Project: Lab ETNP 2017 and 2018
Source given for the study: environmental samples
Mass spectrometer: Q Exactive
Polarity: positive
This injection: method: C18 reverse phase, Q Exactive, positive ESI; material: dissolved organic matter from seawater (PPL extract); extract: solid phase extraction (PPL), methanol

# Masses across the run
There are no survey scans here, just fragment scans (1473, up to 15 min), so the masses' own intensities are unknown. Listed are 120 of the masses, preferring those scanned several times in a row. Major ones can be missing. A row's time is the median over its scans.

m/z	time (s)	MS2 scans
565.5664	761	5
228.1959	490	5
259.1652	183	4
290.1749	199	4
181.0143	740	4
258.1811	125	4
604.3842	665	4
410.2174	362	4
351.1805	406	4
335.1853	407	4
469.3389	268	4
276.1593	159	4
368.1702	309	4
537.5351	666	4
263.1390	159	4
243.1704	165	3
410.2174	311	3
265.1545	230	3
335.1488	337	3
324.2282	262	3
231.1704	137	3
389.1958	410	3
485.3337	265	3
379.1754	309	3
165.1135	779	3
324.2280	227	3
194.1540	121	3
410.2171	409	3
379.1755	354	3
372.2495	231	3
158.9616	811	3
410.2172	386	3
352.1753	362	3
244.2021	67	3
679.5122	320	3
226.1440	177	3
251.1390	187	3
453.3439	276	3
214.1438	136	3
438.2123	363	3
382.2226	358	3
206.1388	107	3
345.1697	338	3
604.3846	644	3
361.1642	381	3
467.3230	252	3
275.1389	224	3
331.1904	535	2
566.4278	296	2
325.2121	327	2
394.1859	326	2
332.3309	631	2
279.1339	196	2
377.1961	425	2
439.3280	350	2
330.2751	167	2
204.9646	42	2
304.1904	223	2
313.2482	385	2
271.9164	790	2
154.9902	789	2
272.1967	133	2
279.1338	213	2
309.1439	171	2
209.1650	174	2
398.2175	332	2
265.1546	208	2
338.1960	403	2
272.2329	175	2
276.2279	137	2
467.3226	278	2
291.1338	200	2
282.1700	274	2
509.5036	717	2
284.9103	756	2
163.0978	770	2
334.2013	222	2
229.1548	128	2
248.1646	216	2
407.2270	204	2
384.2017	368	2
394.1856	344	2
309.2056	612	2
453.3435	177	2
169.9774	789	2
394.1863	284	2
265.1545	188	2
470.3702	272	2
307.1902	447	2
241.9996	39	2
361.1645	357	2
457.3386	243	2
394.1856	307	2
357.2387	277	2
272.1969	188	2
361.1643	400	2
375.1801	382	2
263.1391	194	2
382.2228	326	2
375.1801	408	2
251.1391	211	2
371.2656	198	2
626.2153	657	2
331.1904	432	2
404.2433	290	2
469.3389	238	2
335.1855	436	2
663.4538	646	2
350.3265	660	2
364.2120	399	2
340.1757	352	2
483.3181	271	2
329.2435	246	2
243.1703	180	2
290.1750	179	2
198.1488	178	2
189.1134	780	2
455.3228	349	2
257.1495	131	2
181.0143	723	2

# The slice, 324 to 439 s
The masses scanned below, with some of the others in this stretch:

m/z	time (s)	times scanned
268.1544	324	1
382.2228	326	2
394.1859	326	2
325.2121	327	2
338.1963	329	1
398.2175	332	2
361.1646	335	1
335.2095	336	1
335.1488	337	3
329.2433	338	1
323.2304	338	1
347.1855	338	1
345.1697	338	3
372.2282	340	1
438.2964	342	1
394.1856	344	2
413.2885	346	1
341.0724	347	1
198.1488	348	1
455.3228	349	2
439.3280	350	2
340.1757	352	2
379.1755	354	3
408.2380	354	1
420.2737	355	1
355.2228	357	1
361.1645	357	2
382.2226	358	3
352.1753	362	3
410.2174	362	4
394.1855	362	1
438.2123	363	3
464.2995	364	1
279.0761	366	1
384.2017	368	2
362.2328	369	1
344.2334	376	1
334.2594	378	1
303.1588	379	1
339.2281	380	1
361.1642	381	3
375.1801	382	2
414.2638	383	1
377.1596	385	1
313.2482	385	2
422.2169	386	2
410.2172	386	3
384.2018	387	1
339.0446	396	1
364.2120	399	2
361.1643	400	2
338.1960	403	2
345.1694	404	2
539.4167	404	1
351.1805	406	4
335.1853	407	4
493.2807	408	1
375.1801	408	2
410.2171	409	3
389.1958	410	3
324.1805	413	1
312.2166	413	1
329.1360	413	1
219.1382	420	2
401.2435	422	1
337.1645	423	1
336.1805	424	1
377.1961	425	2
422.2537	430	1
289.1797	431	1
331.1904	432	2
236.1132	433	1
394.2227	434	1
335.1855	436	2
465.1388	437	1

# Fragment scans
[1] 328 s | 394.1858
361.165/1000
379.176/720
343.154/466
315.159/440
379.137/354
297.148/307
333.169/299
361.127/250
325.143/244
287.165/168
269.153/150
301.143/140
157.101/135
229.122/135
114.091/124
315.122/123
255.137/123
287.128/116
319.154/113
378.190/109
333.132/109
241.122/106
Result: Best ion formula, uncertain: C20H28NO7+.

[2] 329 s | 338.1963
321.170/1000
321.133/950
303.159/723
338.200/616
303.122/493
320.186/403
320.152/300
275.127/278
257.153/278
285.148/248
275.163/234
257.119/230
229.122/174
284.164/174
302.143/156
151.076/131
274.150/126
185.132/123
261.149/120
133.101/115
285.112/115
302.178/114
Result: Precursor loses NH3 to 321.170, H2O to 320.186, H2O + NH3 to 303.159, 3 H2O to 284.164. Small ions: 151.076 C9H11O2+, 133.101 C10H13+. No confident formula. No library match.

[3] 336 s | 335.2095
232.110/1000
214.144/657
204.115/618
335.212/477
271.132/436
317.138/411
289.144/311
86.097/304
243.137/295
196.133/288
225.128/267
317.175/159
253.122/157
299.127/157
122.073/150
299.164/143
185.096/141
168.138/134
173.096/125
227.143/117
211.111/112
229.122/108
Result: Reads as calcium adduct ion (CaC13H33N3O4+).

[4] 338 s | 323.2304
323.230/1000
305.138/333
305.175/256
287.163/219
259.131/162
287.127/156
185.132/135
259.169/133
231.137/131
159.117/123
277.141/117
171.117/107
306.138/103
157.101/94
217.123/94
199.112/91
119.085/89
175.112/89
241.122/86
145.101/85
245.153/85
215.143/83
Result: Ion formula C16H32N2NaO3+; adduct and structure open. Another ion of the same compound would help confirm this.

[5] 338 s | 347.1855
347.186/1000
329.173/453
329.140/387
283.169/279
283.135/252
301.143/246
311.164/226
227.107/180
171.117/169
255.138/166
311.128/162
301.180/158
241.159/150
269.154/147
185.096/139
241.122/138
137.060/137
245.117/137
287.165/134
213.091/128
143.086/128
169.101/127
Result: Ion formula C20H27O5+; adduct and structure open.
Assigned peaks: 347.186 C20H27O5+ precursor | 311.164 C20H23O3+ loss of 2 H2O | 301.180 C19H25O3+ loss of CH2O2 | 301.143 C18H21O4+ loss of C2H6O | 287.165 C18H23O3+ loss of C2H4O2 | 283.169 C19H23O2+ loss of CH2O2 + H2O | 269.154 C18H21O2+ loss of C2H6O3 | 255.138 C17H19O2+ loss of C3H8O3 | 245.117 C15H17O3+ | 241.159 C17H21O+ | 241.122 C16H17O2+ | 227.107 C15H15O2+ | 213.091 C14H13O2+ | 185.096 C13H13O+ | 171.117 C13H15+ | 169.101 C13H13+ | 143.086 C11H11+ | 137.060 C8H9O2+

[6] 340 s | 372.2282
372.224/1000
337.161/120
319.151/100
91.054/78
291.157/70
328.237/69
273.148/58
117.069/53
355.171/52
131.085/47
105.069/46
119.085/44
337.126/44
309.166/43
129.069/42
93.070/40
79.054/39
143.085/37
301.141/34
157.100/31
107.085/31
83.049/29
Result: Precursor loses CO2 to 328.237. Small ions: 117.069 C9H9+, 107.085 C8H11+, 105.069 C8H9+, 93.070 C7H9+, 91.054 C7H7+, 83.049 C5H7O+, 79.054 C6H7+. Commonly read as 91.054 (benzyl or tropylium), though other structures fit. No confident formula. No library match.

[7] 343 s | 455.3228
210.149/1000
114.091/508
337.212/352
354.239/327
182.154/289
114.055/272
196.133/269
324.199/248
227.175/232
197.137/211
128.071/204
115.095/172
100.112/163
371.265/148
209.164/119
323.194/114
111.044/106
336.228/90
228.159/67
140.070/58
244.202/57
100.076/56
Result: C23H43N4O5+; most likely C23H42N4O5 as [M+H]+. No structure assigned.
Assigned peaks: 371.265 C18H35N4O4+ loss of C5H8O | 354.239 C18H32N3O4+ | 337.212 C18H29N2O4+ | 336.228 C18H30N3O3+ | 244.202 C12H26N3O2+ | 228.159 C12H22NO3+ | 227.175 C12H23N2O2+ | 210.149 C12H20NO2+ | 209.164 C12H21N2O+ | 196.133 C11H18NO2+ | 182.154 C11H20NO+ | 140.070 C7H10NO2+ | 128.071 C6H10NO2+ | 114.091 C6H12NO+ | 114.055 C5H8NO2+ | 111.044 C6H7O2+ | 100.112 C6H14N+ | 100.076 C5H10NO+

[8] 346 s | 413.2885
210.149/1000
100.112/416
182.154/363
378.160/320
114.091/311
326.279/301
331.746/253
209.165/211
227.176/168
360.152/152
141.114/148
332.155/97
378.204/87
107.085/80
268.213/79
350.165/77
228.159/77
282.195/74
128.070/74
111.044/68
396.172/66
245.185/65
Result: Small ions: 128.070 C6H10NO2+, 114.091 C6H12NO+, 111.044 C6H7O2+, 107.085 C8H11+, 100.112 C6H14N+. No confident formula. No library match.

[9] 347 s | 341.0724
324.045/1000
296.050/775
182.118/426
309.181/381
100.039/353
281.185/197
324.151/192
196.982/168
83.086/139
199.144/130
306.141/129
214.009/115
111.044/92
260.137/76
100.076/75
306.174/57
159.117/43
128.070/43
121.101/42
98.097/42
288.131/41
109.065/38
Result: Precursor loses NH3 to 324.045, CH3NO to 296.050. Small ions: 111.044 C6H7O2+, 100.076 C5H10NO+, 100.039 C4H6NO2+, 83.086 C6H11+. Candidate ion formulas, none certain: C15H18ClN2O3S+ 0.25. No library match.

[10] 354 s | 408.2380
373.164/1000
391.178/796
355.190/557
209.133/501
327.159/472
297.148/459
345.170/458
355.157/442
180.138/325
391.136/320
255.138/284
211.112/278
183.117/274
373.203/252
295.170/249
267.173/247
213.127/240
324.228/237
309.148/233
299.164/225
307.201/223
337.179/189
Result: Best ion formula, uncertain: C22H34NO6+.
Assigned peaks: 355.190 C22H27O4+ loss of 2 H2O + NH3 | 345.170 C20H25O5+ | 337.179 C22H25O3+ | 327.159 C20H23O4+ | 309.148 C20H21O3+ | 299.164 C19H23O3+ | 297.148 C19H21O3+ | 295.170 C20H23O2+ | 267.173 C19H23O+ | 213.127 C15H17O+ | 211.112 C15H15O+ | 209.133 C16H17+ | 183.117 C14H15+ | 180.138 C11H18NO+

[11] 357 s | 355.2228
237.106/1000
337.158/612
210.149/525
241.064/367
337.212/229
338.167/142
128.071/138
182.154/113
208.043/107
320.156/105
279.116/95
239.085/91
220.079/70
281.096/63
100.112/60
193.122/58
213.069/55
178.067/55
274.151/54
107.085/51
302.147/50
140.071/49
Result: Best ion formula, uncertain: C18H31N2O5+. Much of the strong signal is not assigned to this ion.

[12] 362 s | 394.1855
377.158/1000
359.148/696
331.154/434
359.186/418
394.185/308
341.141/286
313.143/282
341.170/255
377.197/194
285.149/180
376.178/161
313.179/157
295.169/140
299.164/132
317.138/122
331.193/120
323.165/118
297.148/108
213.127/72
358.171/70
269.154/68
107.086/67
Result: Best ion formula, uncertain: C20H28NO7+. Another ion of the same compound would help confirm this.

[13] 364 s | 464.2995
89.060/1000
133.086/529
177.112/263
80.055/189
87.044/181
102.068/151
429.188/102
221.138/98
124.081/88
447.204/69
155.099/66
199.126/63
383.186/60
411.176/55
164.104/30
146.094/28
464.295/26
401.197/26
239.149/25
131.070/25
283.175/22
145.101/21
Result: Small ions: 133.086 C6H13O3+, 89.060 C4H9O2+, 87.044 C4H7O2+. Commonly read as 133.086 (polyethylene glycol unit), 89.060 (polyethylene glycol unit), though other structures fit. No confident formula. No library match.

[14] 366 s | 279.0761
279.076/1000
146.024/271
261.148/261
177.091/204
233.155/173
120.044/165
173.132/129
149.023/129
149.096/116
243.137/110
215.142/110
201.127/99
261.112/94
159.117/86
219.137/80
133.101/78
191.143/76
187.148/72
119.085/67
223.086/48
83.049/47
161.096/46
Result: Small ions: 159.117 C12H15+, 149.096 C10H13O+, 133.101 C10H13+, 119.085 C9H11+, 83.049 C5H7O+. No confident formula. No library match.

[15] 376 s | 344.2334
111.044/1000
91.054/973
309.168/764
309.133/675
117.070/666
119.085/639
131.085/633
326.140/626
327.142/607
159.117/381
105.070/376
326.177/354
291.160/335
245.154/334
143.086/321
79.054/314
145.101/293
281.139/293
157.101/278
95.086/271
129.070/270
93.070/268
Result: Small ions: 159.117 C12H15+, 157.101 C12H13+, 143.086 C11H11+, 131.085 C10H11+, 129.070 C10H9+, 119.085 C9H11+, 117.070 C9H9+, 111.044 C6H7O2+, 105.070 C8H9+, 95.086 C7H11+, 93.070 C7H9+, 91.054 C7H7+, 79.054 C6H7+. Commonly read as 91.054 (benzyl or tropylium), though other structures fit. No confident formula. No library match.

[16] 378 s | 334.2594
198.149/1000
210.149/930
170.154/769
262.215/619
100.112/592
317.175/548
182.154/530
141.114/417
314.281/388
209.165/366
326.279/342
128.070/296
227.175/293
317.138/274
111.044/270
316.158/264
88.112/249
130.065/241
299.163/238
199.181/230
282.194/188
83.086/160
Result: Small ions: 170.154 C10H20NO+, 130.065 C9H8N+, 128.070 C6H10NO2+, 111.044 C6H7O2+, 100.112 C6H14N+, 88.112 C5H14N+, 83.086 C6H11+. Commonly read as 130.065 (indole methylene), though other structures fit. Candidate ion formulas, none certain: C17H36NO5+ 0.17. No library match.

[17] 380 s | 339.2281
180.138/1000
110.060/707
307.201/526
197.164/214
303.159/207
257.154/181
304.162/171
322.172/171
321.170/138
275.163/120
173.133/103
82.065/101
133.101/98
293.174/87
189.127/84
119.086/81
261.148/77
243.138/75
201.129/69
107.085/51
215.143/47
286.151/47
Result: C18H31N2O4+; most likely C18H30N2O4 as [M+H]+. No structure assigned.
Assigned peaks: 307.201 C17H27N2O3+ loss of CH4O | 293.174 C17H25O4+ loss of CH6N2 | 275.163 C17H23O3+ | 261.148 C16H21O3+ | 257.154 C17H21O2+ | 243.138 C16H19O2+ | 215.143 C15H19O+ | 197.164 C11H21N2O+ | 189.127 C13H17O+ | 180.138 C11H18NO+ | 173.133 C13H17+ | 133.101 C10H13+ | 119.086 C9H11+ | 110.060 C6H8NO+ | 107.085 C8H11+ | 82.065 C5H8N+

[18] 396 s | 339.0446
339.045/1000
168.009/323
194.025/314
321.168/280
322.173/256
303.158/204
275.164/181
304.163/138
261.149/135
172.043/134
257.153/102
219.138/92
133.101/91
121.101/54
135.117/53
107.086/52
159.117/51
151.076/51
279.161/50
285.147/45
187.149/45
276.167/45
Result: Small ions: 135.117 C10H15+, 133.101 C10H13+, 121.101 C9H13+, 107.086 C8H11+. No confident formula. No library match.

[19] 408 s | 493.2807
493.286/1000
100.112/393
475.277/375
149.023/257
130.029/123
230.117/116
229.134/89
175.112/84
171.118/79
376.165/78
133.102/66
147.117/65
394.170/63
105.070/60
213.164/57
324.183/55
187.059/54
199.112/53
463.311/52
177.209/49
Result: Small ions: 147.117 C11H15+, 133.102 C10H13+, 105.070 C8H9+, 100.112 C6H14N+. No confident formula. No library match.

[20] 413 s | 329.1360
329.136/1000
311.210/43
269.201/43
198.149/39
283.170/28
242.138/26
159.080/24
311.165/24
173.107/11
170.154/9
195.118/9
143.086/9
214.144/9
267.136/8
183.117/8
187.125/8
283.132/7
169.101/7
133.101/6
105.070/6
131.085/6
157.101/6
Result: Best ion formula, uncertain: C17H22NaO5+.

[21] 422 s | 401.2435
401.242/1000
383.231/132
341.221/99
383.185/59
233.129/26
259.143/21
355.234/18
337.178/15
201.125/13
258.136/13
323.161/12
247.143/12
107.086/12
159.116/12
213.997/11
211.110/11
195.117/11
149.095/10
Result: Precursor loses C2H4O2 to 341.221. Small ions: 107.086 C8H11+. No confident formula. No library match.

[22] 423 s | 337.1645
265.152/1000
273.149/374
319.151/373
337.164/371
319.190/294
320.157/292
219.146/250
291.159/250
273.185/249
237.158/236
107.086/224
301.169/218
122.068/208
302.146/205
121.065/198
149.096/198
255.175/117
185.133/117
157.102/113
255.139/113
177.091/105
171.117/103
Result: Best ion formula, uncertain: C18H25O6+.

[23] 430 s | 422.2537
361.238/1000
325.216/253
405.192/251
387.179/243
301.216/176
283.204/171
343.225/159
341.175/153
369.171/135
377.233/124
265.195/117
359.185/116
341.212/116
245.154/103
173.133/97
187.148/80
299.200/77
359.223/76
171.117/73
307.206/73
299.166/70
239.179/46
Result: C23H36NO6+; most likely C23H32O6 as [M+NH4]+. No structure assigned.
Assigned peaks: 377.233 C22H33O5+ loss of CH3NO | 361.238 C22H33O4+ loss of CH3NO2 | 359.185 C21H27O5+ | 341.212 C22H29O3+ | 341.175 C21H25O4+ | 325.216 C22H29O2+ | 307.206 C22H27O+ | 301.216 C20H29O2+ | 299.200 C20H27O2+ | 265.195 C20H25+ | 245.154 C16H21O2+ | 239.179 C18H23+ | 187.148 C14H19+ | 173.133 C13H17+ | 171.117 C13H15+

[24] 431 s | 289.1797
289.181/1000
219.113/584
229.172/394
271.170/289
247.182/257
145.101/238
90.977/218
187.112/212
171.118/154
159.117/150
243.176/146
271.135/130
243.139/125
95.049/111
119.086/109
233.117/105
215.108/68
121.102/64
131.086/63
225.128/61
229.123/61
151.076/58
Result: Best ion formula, uncertain: C18H25O3+.

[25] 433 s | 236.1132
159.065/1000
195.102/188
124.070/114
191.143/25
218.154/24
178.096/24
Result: [M+NH4]+ of C9H14O6; a weak lead is triacetin, CC(=O)OCC(COC(C)=O)OC(C)=O or something close to it.
Assigned peaks: 159.065 C7H11O4+ loss of C2H7NO2
Candidates for C9H14O6 [M+NH4]+, with the chance of each: triacetin, CC(=O)OCC(COC(C)=O)OC(C)=O (0.49) | other (0.51)

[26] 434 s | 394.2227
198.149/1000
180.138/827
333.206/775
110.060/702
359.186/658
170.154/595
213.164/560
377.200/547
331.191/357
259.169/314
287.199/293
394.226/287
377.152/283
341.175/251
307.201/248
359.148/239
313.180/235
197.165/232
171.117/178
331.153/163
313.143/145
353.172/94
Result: Best ion formula, uncertain: C21H32NO6+.
Assigned peaks: 394.226 C21H32NO6+ precursor | 359.186 C21H27O5+ loss of H2O + NH3 | 341.175 C21H25O4+ loss of 2 H2O + NH3 | 333.206 C20H29O4+ loss of CH3NO2 | 331.191 C20H27O4+ loss of CH5NO2 | 331.153 C19H23O5+ | 313.180 C20H25O3+ | 313.143 C19H21O4+ | 287.199 C19H27O2+ | 259.169 C17H23O2+ | 213.164 C16H21+ | 198.149 C11H20NO2+ | 180.138 C11H18NO+ | 171.117 C13H15+ | 170.154 C10H20NO+

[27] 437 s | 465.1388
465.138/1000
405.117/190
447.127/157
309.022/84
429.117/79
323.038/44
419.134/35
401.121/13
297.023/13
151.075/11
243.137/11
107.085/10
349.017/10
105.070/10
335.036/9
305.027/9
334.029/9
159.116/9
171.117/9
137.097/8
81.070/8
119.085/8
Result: Precursor loses H2O to 447.127, 2 H2O to 429.117, C2H4O2 to 405.117. Small ions: 107.085 C8H11+, 105.070 C8H9+. Candidate ion formulas, none certain: C21H22N4NaO7+ 0.15. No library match.

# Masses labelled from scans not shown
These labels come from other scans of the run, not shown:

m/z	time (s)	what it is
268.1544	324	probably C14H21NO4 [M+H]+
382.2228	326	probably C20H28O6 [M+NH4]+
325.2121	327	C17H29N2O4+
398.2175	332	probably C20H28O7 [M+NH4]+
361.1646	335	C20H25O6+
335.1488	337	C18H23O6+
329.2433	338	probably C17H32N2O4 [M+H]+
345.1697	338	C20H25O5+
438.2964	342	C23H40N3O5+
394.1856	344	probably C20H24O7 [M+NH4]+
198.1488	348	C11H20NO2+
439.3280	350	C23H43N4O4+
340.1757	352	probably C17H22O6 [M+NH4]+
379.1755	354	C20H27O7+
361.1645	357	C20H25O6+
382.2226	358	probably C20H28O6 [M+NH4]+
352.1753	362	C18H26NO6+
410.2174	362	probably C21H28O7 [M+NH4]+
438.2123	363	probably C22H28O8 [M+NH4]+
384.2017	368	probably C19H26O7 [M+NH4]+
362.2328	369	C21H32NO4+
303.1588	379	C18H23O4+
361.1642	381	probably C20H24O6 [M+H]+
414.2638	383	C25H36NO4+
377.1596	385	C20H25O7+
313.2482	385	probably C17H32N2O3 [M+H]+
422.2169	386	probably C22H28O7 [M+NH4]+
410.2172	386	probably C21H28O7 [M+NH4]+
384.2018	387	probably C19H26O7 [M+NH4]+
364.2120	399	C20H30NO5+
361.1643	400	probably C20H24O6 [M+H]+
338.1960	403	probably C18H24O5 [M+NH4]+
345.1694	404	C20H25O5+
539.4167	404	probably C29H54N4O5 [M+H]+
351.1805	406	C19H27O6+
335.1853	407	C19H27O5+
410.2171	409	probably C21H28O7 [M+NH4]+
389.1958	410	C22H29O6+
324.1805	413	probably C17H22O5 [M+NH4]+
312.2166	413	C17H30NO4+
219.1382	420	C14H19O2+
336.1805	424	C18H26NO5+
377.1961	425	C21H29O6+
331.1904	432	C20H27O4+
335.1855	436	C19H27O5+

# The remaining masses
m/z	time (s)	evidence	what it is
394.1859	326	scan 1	tentatively C20H28NO7+
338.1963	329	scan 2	unlabelled
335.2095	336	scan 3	probably a calcium adduct ion
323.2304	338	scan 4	probably C16H32N2NaO3+
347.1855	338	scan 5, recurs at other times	C20H27O5+ (perhaps background, or a peak's tail)
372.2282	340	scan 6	unlabelled
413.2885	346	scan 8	unlabelled
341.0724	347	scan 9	unlabelled
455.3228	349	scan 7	probably C23H42N4O5 [M+H]+
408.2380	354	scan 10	tentatively C22H34NO6+
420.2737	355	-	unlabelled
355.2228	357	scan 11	tentatively C18H31N2O5+ (the spectrum may be mixed)
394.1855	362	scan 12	tentatively C20H28NO7+
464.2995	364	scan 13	unlabelled
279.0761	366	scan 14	unlabelled
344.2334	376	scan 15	unlabelled
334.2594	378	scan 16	unlabelled
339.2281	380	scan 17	probably C18H30N2O4 [M+H]+
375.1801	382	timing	probably [M+H-H2O]+ of the molecule that gives 410.2172 (C21H28O7)
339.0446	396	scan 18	unlabelled
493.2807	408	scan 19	unlabelled
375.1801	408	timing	probably [M+H-H2O]+ of the molecule that gives 410.2171 (C21H28O7)
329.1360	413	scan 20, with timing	probably [M+Na]+ of the molecule that gives 324.1805 (C17H22O5)
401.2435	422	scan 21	unlabelled
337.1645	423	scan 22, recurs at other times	tentatively C18H25O6+ (perhaps background, or a peak's tail)
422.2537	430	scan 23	probably C23H32O6 [M+NH4]+
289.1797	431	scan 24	tentatively C18H25O3+
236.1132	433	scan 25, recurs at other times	tentatively triacetin or an isomer, C9H14O6 [M+NH4]+ (perhaps background, or a peak's tail)
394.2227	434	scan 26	tentatively C21H32NO6+
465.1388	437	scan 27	unlabelled

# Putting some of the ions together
- At 386 s, 2 masses probably come from one molecule, C21H28O7: 410.2172 [M+NH4]+ and 375.1801 [M+H-H2O]+.
- At 409 s, 2 masses probably come from one molecule, C21H28O7: 410.2171 [M+NH4]+ and 375.1801 [M+H-H2O]+.
- At 413 s, 2 masses probably come from one molecule, C17H22O5: 324.1805 [M+NH4]+ and 329.1360 [M+Na]+.